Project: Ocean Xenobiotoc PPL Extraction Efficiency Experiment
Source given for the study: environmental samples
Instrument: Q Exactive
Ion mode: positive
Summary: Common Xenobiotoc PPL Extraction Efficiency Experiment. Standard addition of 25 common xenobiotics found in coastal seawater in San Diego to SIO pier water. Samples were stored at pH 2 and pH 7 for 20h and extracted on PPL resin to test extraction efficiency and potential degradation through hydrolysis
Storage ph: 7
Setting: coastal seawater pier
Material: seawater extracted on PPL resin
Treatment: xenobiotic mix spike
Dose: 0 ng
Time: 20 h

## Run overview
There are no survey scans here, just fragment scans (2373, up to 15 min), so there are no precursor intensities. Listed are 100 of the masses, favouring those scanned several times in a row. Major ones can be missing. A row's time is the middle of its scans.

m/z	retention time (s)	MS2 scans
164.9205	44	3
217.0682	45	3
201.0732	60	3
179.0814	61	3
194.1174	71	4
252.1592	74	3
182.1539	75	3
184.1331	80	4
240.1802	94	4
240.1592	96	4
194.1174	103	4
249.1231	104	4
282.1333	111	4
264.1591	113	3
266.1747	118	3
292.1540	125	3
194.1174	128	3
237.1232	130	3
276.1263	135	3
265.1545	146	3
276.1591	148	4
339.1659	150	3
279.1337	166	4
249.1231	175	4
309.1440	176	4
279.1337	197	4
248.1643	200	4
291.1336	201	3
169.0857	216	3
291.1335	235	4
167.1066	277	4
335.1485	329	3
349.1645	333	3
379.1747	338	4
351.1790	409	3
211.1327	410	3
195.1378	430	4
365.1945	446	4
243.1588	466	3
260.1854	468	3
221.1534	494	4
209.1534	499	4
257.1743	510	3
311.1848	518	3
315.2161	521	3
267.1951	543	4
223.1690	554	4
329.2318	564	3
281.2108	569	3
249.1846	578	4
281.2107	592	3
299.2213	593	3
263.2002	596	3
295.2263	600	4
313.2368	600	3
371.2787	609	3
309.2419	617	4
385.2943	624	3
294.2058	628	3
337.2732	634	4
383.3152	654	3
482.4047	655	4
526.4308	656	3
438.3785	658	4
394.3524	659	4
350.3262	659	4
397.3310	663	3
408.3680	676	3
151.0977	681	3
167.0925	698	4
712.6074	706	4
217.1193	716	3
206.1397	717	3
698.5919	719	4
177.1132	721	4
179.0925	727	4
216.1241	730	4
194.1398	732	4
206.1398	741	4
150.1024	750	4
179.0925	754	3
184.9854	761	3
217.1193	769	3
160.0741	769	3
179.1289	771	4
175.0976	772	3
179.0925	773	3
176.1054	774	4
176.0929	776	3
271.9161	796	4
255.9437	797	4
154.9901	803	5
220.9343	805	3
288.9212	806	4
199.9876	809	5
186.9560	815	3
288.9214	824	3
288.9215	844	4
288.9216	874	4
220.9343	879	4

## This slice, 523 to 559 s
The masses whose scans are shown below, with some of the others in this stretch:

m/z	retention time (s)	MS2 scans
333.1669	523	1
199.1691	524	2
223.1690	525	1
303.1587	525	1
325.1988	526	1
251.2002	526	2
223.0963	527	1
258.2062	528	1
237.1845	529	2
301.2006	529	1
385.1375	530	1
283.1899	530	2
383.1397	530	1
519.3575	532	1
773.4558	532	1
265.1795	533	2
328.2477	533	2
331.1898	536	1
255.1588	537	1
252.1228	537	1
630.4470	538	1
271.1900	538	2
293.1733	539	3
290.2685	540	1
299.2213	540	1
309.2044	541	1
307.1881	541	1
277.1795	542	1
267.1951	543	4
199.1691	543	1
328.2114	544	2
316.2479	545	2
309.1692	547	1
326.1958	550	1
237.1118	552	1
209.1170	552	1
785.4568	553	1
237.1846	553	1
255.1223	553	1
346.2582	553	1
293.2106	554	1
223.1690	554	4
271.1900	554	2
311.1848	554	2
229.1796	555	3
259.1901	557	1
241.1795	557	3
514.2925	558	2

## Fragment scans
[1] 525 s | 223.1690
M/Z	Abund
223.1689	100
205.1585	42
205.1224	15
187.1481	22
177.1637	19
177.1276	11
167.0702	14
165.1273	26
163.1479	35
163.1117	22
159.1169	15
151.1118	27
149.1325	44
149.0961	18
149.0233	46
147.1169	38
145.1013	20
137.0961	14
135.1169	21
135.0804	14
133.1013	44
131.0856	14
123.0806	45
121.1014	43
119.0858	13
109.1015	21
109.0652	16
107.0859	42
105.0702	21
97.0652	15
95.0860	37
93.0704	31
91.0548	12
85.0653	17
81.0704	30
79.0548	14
The ion is C14H23O2+.
Peak formulas, by exact mass:
  79.0548 C6H7+
  81.0704 C6H9+
  85.0653 C5H9O+
  91.0548 C7H7+
  93.0704 C7H9+
  95.0860 C7H11+
  97.0652 C6H9O+
  105.0702 C8H9+
  107.0859 C8H11+
  109.0652 C7H9O+
  109.1015 C8H13+
  119.0858 C9H11+
  123.0806 C8H11O+
  135.0804 C9H11O+
  135.1169 C10H15+
  137.0961 C9H13O+
  145.1013 C11H13+
  147.1169 C11H15+
  149.0961 C10H13O+
  149.1325 C11H17+
  151.1118 C10H15O+
  159.1169 C12H15+
  163.1117 C11H15O+
  163.1479 C12H19+
  165.1273 C11H17O+
  177.1276 C12H17O+
  177.1637 C13H21+
  187.1481 C14H19+
  205.1585 C14H21O+
  223.1689 C14H23O2+ (precursor)

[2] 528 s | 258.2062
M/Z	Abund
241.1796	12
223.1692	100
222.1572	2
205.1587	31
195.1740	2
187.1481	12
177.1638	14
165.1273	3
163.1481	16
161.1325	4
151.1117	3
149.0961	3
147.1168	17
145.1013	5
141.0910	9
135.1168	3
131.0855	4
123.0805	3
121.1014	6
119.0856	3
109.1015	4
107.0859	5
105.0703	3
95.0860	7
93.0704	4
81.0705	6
C14H28NO3+; most likely C14H24O3 as [M+NH4]+. No structure assigned. This scan alone may not settle the call.
Peak formulas, by exact mass:
  81.0705 C6H9+
  95.0860 C7H11+
  107.0859 C8H11+
  109.1015 C8H13+
  131.0855 C10H11+
  141.0910 C8H13O2+
  145.1013 C11H13+
  147.1168 C11H15+
  161.1325 C12H17+
  163.1481 C12H19+
  177.1638 C13H21+
  187.1481 C14H19+
  205.1587 C14H21O+
  223.1692 C14H23O2+
  241.1796 C14H25O3+

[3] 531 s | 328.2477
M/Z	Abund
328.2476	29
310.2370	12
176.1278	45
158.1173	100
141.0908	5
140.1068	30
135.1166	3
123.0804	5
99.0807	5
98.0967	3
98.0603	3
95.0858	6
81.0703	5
[M+H]+ of C18H33NO4; probably CC(C)CC1NC(=O)CCCCCCCC(C)OC(=O)CC1O or a near isomer.
Possible structures for C18H33NO4 [M+H]+ (probability):
  0.32 CC(C)CC1NC(=O)CCCCCCCC(C)OC(=O)CC1O
  0.68 something else
Peak formulas, by exact mass:
  81.0703 C6H9+
  95.0858 C7H11+
  99.0807 C6H11O+
  123.0804 C8H11O+
  140.1068 C8H14NO+
  141.0908 C8H13O2+
  158.1173 C8H16NO2+
  176.1278 C8H18NO3+
  328.2476 C18H34NO4+ (precursor)

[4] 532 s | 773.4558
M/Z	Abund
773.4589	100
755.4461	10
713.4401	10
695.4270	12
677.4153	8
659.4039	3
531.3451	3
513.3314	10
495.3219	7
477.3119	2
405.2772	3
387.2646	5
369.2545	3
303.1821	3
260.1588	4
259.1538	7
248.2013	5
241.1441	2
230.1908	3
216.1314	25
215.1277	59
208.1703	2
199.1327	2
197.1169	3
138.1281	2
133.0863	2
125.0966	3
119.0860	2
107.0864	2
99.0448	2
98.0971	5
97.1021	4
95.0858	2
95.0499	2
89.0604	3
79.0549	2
By mass alone: 125.0966 C8H13O+, 98.0971 C6H12N+, 89.0604 C4H9O2+. Formula: undetermined. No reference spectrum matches.

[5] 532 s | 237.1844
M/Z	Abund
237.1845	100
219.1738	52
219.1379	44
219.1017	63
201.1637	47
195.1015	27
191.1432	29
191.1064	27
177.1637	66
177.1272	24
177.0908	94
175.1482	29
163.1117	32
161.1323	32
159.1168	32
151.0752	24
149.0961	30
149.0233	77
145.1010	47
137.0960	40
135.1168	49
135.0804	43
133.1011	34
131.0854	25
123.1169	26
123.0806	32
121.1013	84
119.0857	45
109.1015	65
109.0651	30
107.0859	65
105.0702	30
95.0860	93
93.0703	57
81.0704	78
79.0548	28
C15H25O2+; most likely C15H24O2 as [M+H]+. No structure assigned.
Possible structures for C15H24O2 [M+H]+ (probability):
  0.14 farnesoic acid, CC(C)=CCCC(C)=CCCC(C)=CC(=O)O
  0.05 trideca-1,4,7-trienyl acetate, CCCCCC=CCC=CCC=COC(C)=O
  0.81 something else
Peak formulas, by exact mass:
  79.0548 C6H7+
  81.0704 C6H9+
  93.0703 C7H9+
  95.0860 C7H11+
  105.0702 C8H9+
  107.0859 C8H11+
  109.0651 C7H9O+
  109.1015 C8H13+
  119.0857 C9H11+
  123.0806 C8H11O+
  123.1169 C9H15+
  135.0804 C9H11O+
  135.1168 C10H15+
  137.0960 C9H13O+
  149.0961 C10H13O+
  151.0752 C9H11O2+
  159.1168 C12H15+
  161.1323 C12H17+
  163.1117 C11H15O+
  175.1482 C13H19+
  177.1272 C12H17O+
  177.1637 C13H21+
  191.1432 C13H19O+
  201.1637 C15H21+
  237.1845 C15H25O2+ (precursor)

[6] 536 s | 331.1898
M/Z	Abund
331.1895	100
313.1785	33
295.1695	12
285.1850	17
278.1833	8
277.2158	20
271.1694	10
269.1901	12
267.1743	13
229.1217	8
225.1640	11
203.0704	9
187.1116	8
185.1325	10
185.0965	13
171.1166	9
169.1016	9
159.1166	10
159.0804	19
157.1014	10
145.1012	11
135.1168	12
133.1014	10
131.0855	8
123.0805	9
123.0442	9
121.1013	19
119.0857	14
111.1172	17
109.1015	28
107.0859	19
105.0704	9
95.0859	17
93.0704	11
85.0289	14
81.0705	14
The ion is C20H27O4+.
Peak formulas, by exact mass:
  81.0705 C6H9+
  85.0289 C4H5O2+
  93.0704 C7H9+
  95.0859 C7H11+
  105.0704 C8H9+
  107.0859 C8H11+
  109.1015 C8H13+
  111.1172 C8H15+
  119.0857 C9H11+
  123.0442 C7H7O2+
  123.0805 C8H11O+
  131.0855 C10H11+
  135.1168 C10H15+
  145.1012 C11H13+
  157.1014 C12H13+
  159.0804 C11H11O+
  159.1166 C12H15+
  169.1016 C13H13+
  171.1166 C13H15+
  185.0965 C13H13O+
  185.1325 C14H17+
  187.1116 C13H15O+
  203.0704 C12H11O3+
  225.1640 C17H21+
  267.1743 C19H23O+
  269.1901 C19H25O+
  271.1694 C18H23O2+
  285.1850 C19H25O2+
  295.1695 C20H23O2+
  331.1895 C20H27O4+ (precursor)

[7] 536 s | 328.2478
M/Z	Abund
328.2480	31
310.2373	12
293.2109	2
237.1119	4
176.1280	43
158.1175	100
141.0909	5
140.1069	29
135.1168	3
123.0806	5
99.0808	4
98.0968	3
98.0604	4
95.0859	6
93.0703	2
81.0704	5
[M+H]+ of C18H33NO4; probably CC(C)CC1NC(=O)CCCCCCCC(C)OC(=O)CC1O or a near isomer.
Possible structures for C18H33NO4 [M+H]+ (probability):
  0.32 CC(C)CC1NC(=O)CCCCCCCC(C)OC(=O)CC1O
  0.68 something else
Peak formulas, by exact mass:
  81.0704 C6H9+
  95.0859 C7H11+
  99.0808 C6H11O+
  123.0806 C8H11O+
  140.1069 C8H14NO+
  141.0909 C8H13O2+
  158.1175 C8H16NO2+
  176.1280 C8H18NO3+
  328.2480 C18H34NO4+ (precursor)

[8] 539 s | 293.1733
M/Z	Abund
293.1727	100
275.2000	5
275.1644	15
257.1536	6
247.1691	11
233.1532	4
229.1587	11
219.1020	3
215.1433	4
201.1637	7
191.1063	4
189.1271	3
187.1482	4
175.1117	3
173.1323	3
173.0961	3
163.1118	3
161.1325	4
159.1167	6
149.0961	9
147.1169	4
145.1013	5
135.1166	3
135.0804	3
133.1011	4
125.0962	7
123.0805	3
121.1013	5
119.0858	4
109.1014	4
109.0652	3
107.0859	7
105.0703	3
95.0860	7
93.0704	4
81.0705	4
Mass differences fit H2O to 275.1644, 2 H2O to 257.1536, CH2O2 to 247.1691, CH2O2 + H2O to 229.1587. By mass alone: 173.0961 C12H13O+, 163.1118 C11H15O+, 161.1325 C12H17+, 149.0961 C10H13O+, 147.1169 C11H15+, 145.1013 C11H13+, 135.0804 C9H11O+, 125.0962 C8H13O+, 123.0805 C8H11O+, 119.0858 C9H11+, 109.1014 C8H13+, 109.0652 C7H9O+, 107.0859 C8H11+, 105.0703 C8H9+, 95.0860 C7H11+, 93.0704 C7H9+, 81.0705 C6H9+. Formula: undetermined. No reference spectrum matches.

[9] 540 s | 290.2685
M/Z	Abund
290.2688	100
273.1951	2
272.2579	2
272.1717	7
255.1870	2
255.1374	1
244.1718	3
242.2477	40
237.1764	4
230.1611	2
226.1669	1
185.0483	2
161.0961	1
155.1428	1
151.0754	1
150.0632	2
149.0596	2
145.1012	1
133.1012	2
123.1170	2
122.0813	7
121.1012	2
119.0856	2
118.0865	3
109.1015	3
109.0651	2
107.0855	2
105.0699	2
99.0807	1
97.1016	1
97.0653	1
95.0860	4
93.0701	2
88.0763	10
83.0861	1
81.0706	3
Best ion formula, uncertain: C16H36NO3+.
Peak formulas, by exact mass:
  81.0706 C6H9+
  88.0763 C4H10NO+
  93.0701 C7H9+
  95.0860 C7H11+
  105.0699 C8H9+
  107.0855 C8H11+
  109.0651 C7H9O+
  109.1015 C8H13+
  118.0865 C5H12NO2+
  119.0856 C9H11+
  122.0813 C4H12NO3+
  123.1170 C9H15+
  242.2477 C15H32NO+
  290.2688 C16H36NO3+ (precursor)

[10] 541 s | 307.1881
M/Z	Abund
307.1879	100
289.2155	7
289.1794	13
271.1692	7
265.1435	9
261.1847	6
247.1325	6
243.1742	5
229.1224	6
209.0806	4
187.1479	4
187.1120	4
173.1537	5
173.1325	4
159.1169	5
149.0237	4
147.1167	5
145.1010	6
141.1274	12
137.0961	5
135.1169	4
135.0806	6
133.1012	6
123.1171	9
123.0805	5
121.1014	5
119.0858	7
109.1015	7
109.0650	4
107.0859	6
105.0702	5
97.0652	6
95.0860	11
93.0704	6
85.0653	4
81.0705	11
Best ion formula, uncertain: C16H28NaO4+. This ion alone may not settle the call.
Peak formulas, by exact mass:
  81.0705 C6H9+
  85.0653 C5H9O+
  93.0704 C7H9+
  95.0860 C7H11+
  97.0652 C6H9O+
  105.0702 C8H9+
  107.0859 C8H11+
  109.0650 C7H9O+
  109.1015 C8H13+
  119.0858 C9H11+
  123.0805 C8H11O+
  123.1171 C9H15+
  135.0806 C9H11O+
  135.1169 C10H15+
  137.0961 C9H13O+
  141.1274 C9H17O+
  145.1010 C11H13+
  147.1167 C11H15+
  159.1169 C12H15+
  173.1325 C13H17+
  173.1537 C10H21O2+
  187.1120 C13H15O+
  187.1479 C14H19+
  307.1879 C16H28NaO4+ (precursor)

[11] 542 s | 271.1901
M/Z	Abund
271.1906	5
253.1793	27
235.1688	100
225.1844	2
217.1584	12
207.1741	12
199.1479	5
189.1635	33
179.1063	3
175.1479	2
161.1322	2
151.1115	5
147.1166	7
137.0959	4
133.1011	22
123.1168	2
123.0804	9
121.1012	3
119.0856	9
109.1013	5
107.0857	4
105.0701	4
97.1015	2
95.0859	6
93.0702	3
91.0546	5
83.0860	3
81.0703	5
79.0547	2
The ion is C15H27O4+.

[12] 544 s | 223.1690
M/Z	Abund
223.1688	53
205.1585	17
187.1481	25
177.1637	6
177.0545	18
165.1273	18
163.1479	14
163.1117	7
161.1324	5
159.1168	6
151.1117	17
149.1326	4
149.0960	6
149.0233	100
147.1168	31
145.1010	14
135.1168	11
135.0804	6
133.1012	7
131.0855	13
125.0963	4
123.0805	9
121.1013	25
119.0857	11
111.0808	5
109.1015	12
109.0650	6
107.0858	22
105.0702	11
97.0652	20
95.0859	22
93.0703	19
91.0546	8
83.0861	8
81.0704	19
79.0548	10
The ion is C14H23O2+.
Peak formulas, by exact mass:
  79.0548 C6H7+
  81.0704 C6H9+
  83.0861 C6H11+
  91.0546 C7H7+
  93.0703 C7H9+
  95.0859 C7H11+
  97.0652 C6H9O+
  105.0702 C8H9+
  107.0858 C8H11+
  109.0650 C7H9O+
  109.1015 C8H13+
  111.0808 C7H11O+
  119.0857 C9H11+
  123.0805 C8H11O+
  125.0963 C8H13O+
  135.0804 C9H11O+
  135.1168 C10H15+
  145.1010 C11H13+
  147.1168 C11H15+
  149.0960 C10H13O+
  149.1326 C11H17+
  151.1117 C10H15O+
  159.1168 C12H15+
  161.1324 C12H17+
  163.1117 C11H15O+
  163.1479 C12H19+
  165.1273 C11H17O+
  177.1637 C13H21+
  187.1481 C14H19+
  205.1585 C14H21O+
  223.1688 C14H23O2+ (precursor)

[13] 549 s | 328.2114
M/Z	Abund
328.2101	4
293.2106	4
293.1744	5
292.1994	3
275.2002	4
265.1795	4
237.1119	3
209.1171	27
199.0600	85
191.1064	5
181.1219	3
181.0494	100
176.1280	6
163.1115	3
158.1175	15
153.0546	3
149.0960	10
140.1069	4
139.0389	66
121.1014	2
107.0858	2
C17H30NO5+; most likely C17H26O5 as [M+NH4]+. No structure assigned.
Peak formulas, by exact mass:
  139.0389 C7H7O3+
  149.0960 C10H13O+
  158.1175 C8H16NO2+
  176.1280 C8H18NO3+
  199.0600 C9H11O5+
  209.1171 C12H17O3+
  328.2101 C17H30NO5+ (precursor)

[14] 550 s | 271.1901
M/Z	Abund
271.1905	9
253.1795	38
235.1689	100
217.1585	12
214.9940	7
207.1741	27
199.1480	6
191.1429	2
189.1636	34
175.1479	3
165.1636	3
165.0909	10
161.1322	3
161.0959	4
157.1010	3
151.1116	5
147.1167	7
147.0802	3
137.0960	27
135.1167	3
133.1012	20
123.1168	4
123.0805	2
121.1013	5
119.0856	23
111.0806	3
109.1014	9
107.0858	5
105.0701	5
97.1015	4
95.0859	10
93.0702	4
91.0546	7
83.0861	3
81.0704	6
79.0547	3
C15H27O4+; most likely C15H26O4 as [M+H]+. No structure assigned. Class: Fatty Acyls.
Peak formulas, by exact mass:
  81.0704 C6H9+
  91.0546 C7H7+
  93.0702 C7H9+
  95.0859 C7H11+
  105.0701 C8H9+
  107.0858 C8H11+
  109.1014 C8H13+
  119.0856 C9H11+
  137.0960 C9H13O+
  147.1167 C11H15+
  151.1116 C10H15O+
  189.1636 C14H21+
  199.1480 C15H19+
  207.1741 C14H23O+
  217.1585 C15H21O+
  235.1689 C15H23O2+
  253.1795 C15H25O3+
  271.1905 C15H27O4+ (precursor)

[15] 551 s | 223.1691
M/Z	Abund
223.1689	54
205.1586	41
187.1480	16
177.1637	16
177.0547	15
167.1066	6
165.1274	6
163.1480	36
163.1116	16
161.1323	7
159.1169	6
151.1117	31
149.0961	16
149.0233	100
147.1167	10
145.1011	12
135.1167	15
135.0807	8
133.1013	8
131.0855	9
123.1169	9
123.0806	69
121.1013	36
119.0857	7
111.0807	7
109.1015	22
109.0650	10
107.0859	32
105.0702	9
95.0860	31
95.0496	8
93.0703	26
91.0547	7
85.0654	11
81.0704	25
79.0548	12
The ion is C14H23O2+.
Peak formulas, by exact mass:
  79.0548 C6H7+
  81.0704 C6H9+
  85.0654 C5H9O+
  91.0547 C7H7+
  93.0703 C7H9+
  95.0496 C6H7O+
  95.0860 C7H11+
  105.0702 C8H9+
  107.0859 C8H11+
  109.0650 C7H9O+
  109.1015 C8H13+
  111.0807 C7H11O+
  119.0857 C9H11+
  123.0806 C8H11O+
  123.1169 C9H15+
  135.0807 C9H11O+
  135.1167 C10H15+
  145.1011 C11H13+
  147.1167 C11H15+
  149.0961 C10H13O+
  151.1117 C10H15O+
  159.1169 C12H15+
  161.1323 C12H17+
  163.1116 C11H15O+
  163.1480 C12H19+
  165.1274 C11H17O+
  167.1066 C10H15O2+
  177.1637 C13H21+
  187.1480 C14H19+
  205.1586 C14H21O+
  223.1689 C14H23O2+ (precursor)

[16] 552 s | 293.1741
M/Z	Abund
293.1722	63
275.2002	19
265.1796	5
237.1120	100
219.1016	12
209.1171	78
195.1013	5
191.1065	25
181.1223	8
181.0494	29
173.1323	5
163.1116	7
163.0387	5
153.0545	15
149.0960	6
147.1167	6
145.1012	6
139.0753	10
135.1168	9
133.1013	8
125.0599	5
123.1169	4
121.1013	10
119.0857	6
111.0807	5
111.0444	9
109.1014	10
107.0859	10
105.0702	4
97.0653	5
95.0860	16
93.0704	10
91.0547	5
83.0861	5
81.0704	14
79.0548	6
Elutes with scan 13, and the two masses fit one molecule, C17H26O5, as [M+NH4]+ there and [M+H-H2O]+ here. From this scan alone: Mass differences fit C4H8 to 237.1120. By mass alone: 149.0960 C10H13O+, 147.1167 C11H15+, 145.1012 C11H13+, 135.1168 C10H15+, 119.0857 C9H11+, 111.0444 C6H7O2+, 109.1014 C8H13+, 107.0859 C8H11+, 95.0860 C7H11+, 93.0704 C7H9+, 81.0704 C6H9+, 79.0548 C6H7+. Formula: undetermined. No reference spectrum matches.

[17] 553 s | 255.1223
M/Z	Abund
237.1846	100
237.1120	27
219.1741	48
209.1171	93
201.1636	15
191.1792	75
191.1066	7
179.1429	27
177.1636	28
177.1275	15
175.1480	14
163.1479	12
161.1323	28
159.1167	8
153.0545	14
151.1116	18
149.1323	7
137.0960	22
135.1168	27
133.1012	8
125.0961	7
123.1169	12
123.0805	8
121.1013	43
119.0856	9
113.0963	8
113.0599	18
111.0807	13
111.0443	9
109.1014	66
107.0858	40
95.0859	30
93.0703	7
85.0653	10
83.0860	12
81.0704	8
C13H19O5+; most likely C13H18O5 as [M+H]+. No structure assigned.
Peak formulas, by exact mass:
  81.0704 C6H9+
  83.0860 C6H11+
  85.0653 C5H9O+
  93.0703 C7H9+
  95.0859 C7H11+
  107.0858 C8H11+
  109.1014 C8H13+
  111.0443 C6H7O2+
  111.0807 C7H11O+
  113.0599 C6H9O2+
  113.0963 C7H13O+
  119.0856 C9H11+
  123.0805 C8H11O+
  123.1169 C9H15+
  125.0961 C8H13O+
  135.1168 C10H15+
  137.0960 C9H13O+
  149.1323 C11H17+
  151.1116 C10H15O+
  153.0545 C8H9O3+
  159.1167 C12H15+
  177.1275 C12H17O+
  191.1066 C12H15O2+
  209.1171 C12H17O3+
  237.1120 C13H17O4+

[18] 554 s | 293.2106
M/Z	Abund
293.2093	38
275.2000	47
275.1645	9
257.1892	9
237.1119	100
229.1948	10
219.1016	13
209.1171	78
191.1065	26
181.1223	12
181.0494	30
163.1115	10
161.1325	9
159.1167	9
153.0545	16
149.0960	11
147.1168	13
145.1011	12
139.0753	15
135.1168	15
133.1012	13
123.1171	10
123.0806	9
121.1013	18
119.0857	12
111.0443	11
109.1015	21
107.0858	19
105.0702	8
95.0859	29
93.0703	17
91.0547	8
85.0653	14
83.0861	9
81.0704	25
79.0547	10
The ion is C18H29O3+.
Peak formulas, by exact mass:
  79.0547 C6H7+
  81.0704 C6H9+
  83.0861 C6H11+
  85.0653 C5H9O+
  91.0547 C7H7+
  93.0703 C7H9+
  95.0859 C7H11+
  105.0702 C8H9+
  107.0858 C8H11+
  109.1015 C8H13+
  111.0443 C6H7O2+
  119.0857 C9H11+
  123.0806 C8H11O+
  123.1171 C9H15+
  135.1168 C10H15+
  139.0753 C8H11O2+
  145.1011 C11H13+
  147.1168 C11H15+
  149.0960 C10H13O+
  153.0545 C8H9O3+
  159.1167 C12H15+
  161.1325 C12H17+
  163.1115 C11H15O+
  181.1223 C11H17O2+
  191.1065 C12H15O2+
  209.1171 C12H17O3+
  229.1948 C17H25+
  293.2093 C18H29O3+ (precursor)

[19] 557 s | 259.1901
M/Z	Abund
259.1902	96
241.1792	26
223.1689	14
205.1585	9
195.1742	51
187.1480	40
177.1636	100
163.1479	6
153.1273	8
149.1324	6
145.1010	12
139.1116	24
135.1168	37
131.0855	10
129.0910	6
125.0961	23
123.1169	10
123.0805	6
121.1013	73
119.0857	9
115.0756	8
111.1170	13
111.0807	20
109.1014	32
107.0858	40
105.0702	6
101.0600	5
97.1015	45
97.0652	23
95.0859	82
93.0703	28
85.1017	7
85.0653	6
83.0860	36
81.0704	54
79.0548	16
[M+H]+ of C14H26O4; probably Tetradecanedioic acid, O=C(O)CCCCCCCCCCCCC(=O)O or a near isomer. Class: Fatty Acyls.
Peak formulas, by exact mass:
  79.0548 C6H7+
  81.0704 C6H9+
  83.0860 C6H11+
  85.0653 C5H9O+
  85.1017 C6H13+
  93.0703 C7H9+
  95.0859 C7H11+
  97.0652 C6H9O+
  97.1015 C7H13+
  101.0600 C5H9O2+
  105.0702 C8H9+
  107.0858 C8H11+
  109.1014 C8H13+
  111.0807 C7H11O+
  111.1170 C8H15+
  115.0756 C6H11O2+
  119.0857 C9H11+
  123.0805 C8H11O+
  123.1169 C9H15+
  125.0961 C8H13O+
  129.0910 C7H13O2+
  131.0855 C10H11+
  135.1168 C10H15+
  139.1116 C9H15O+
  145.1010 C11H13+
  149.1324 C11H17+
  153.1273 C10H17O+
  163.1479 C12H19+
  177.1636 C13H21+
  187.1480 C14H19+
  195.1742 C13H23O+
  205.1585 C14H21O+
  223.1689 C14H23O2+
  259.1902 C14H27O4+ (precursor)

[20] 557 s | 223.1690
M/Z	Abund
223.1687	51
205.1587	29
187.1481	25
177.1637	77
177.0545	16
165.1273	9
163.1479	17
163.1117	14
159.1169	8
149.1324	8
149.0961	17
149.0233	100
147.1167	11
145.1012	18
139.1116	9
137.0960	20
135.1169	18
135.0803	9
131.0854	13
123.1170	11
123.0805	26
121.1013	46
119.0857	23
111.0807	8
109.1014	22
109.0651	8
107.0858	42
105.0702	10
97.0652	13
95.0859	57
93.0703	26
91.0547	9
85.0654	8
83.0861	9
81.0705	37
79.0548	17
Comes out with scan 19, and together they fit one molecule, C14H26O4, as [M+H]+ there and [M+H-2H2O]+ here. So this ion is probably C14H23O2+.
Peak formulas, by exact mass:
  79.0548 C6H7+
  81.0705 C6H9+
  83.0861 C6H11+
  85.0654 C5H9O+
  91.0547 C7H7+
  93.0703 C7H9+
  95.0859 C7H11+
  97.0652 C6H9O+
  105.0702 C8H9+
  107.0858 C8H11+
  109.0651 C7H9O+
  109.1014 C8H13+
  111.0807 C7H11O+
  119.0857 C9H11+
  123.0805 C8H11O+
  123.1170 C9H15+
  135.0803 C9H11O+
  135.1169 C10H15+
  137.0960 C9H13O+
  139.1116 C9H15O+
  145.1012 C11H13+
  147.1167 C11H15+
  149.0961 C10H13O+
  149.1324 C11H17+
  159.1169 C12H15+
  163.1117 C11H15O+
  163.1479 C12H19+
  165.1273 C11H17O+
  177.1637 C13H21+
  187.1481 C14H19+
  205.1587 C14H21O+
  223.1687 C14H23O2+ (precursor)

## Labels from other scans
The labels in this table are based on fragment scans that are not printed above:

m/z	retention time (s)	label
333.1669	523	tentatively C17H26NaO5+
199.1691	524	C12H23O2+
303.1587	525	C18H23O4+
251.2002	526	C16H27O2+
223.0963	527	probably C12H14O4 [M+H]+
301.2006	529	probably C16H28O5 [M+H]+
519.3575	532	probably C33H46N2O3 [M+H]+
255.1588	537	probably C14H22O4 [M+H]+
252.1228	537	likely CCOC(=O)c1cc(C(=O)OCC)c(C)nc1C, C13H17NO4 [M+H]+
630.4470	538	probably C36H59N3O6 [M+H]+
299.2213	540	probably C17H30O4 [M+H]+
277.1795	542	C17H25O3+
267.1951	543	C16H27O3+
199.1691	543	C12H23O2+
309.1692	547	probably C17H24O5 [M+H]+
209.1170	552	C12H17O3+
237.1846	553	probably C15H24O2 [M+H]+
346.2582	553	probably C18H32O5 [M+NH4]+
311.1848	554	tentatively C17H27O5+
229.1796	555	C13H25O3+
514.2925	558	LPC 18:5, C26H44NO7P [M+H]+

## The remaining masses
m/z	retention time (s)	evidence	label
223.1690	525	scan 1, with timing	probably [M+H-H2O]+ of the molecule that gives 258.2062 (C14H24O3)
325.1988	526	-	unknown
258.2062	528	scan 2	probably C14H24O3 [M+NH4]+
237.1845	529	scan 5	probably C15H24O2 [M+H]+
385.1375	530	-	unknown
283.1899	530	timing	probably [M+H-H2O]+ of the molecule that gives 301.2006 (C16H28O5)
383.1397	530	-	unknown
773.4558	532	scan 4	unknown
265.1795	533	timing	probably [M+H-2H2O]+ of the molecule that gives 301.2006 (C16H28O5)
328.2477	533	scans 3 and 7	likely CC(C)CC1NC(=O)CCCCCCCC(C)OC(=O)CC1O or an isomer, C18H33NO4 [M+H]+
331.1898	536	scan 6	C20H27O4+
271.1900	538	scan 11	probably C15H27O4+
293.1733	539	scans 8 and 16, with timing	probably [M+H-H2O]+ of the molecule that gives 328.2114 (C17H26O5)
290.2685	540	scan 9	tentatively C16H36NO3+
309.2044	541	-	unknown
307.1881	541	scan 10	tentatively C16H28NaO4+
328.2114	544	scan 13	probably C17H26O5 [M+NH4]+
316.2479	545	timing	probably [M+NH4]+ of the molecule that gives 299.2213 (C17H30O4)
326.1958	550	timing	probably [M+NH4]+ of the molecule that gives 309.1692 (C17H24O5)
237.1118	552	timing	probably [M+H-H2O]+ of the molecule that gives 255.1223 (C13H18O5)
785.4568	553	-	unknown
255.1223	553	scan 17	probably C13H18O5 [M+H]+
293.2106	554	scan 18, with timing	probably [M+H-2H2O]+ of the molecule that gives 346.2582 (C18H32O5)
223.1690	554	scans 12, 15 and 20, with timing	probably [M+H-2H2O]+ of the molecule that gives 259.1901 (likely Tetradecanedioic acid or an isomer)
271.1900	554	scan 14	probably C15H26O4 [M+H]+
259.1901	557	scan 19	likely Tetradecanedioic acid or an isomer, C14H26O4 [M+H]+
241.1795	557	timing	probably [M+H-H2O]+ of the molecule that gives 259.1901 (likely Tetradecanedioic acid or an isomer)

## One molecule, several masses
- At 528 s, 2 masses probably come from one molecule, C14H24O3: 258.2062 [M+NH4]+ and 223.1690 [M+H-H2O]+.
- At 529 s, 3 masses probably come from one molecule, C16H28O5: 301.2006 [M+H]+, 283.1899 [M+H-H2O]+ and 265.1795 [M+H-2H2O]+.
- At 540 s, 2 masses probably come from one molecule, C17H30O4: 299.2213 [M+H]+ and 316.2479 [M+NH4]+.
- At 544 s, 2 masses probably come from one molecule, C17H26O5: 328.2114 [M+NH4]+ and 293.1733 [M+H-H2O]+.
- At 547 s, 2 masses probably come from one molecule, C17H24O5: 309.1692 [M+H]+ and 326.1958 [M+NH4]+.
- At 553 s, 2 masses probably come from one molecule, C13H18O5: 255.1223 [M+H]+ and 237.1118 [M+H-H2O]+.
- At 553 s, 2 masses probably come from one molecule, C18H32O5: 346.2582 [M+NH4]+ and 293.2106 [M+H-2H2O]+.
- At 557 s, 3 masses probably come from one molecule, likely Tetradecanedioic acid or an isomer (C14H26O4): 259.1901 [M+H]+, 241.1795 [M+H-H2O]+ and 223.1690 [M+H-2H2O]+.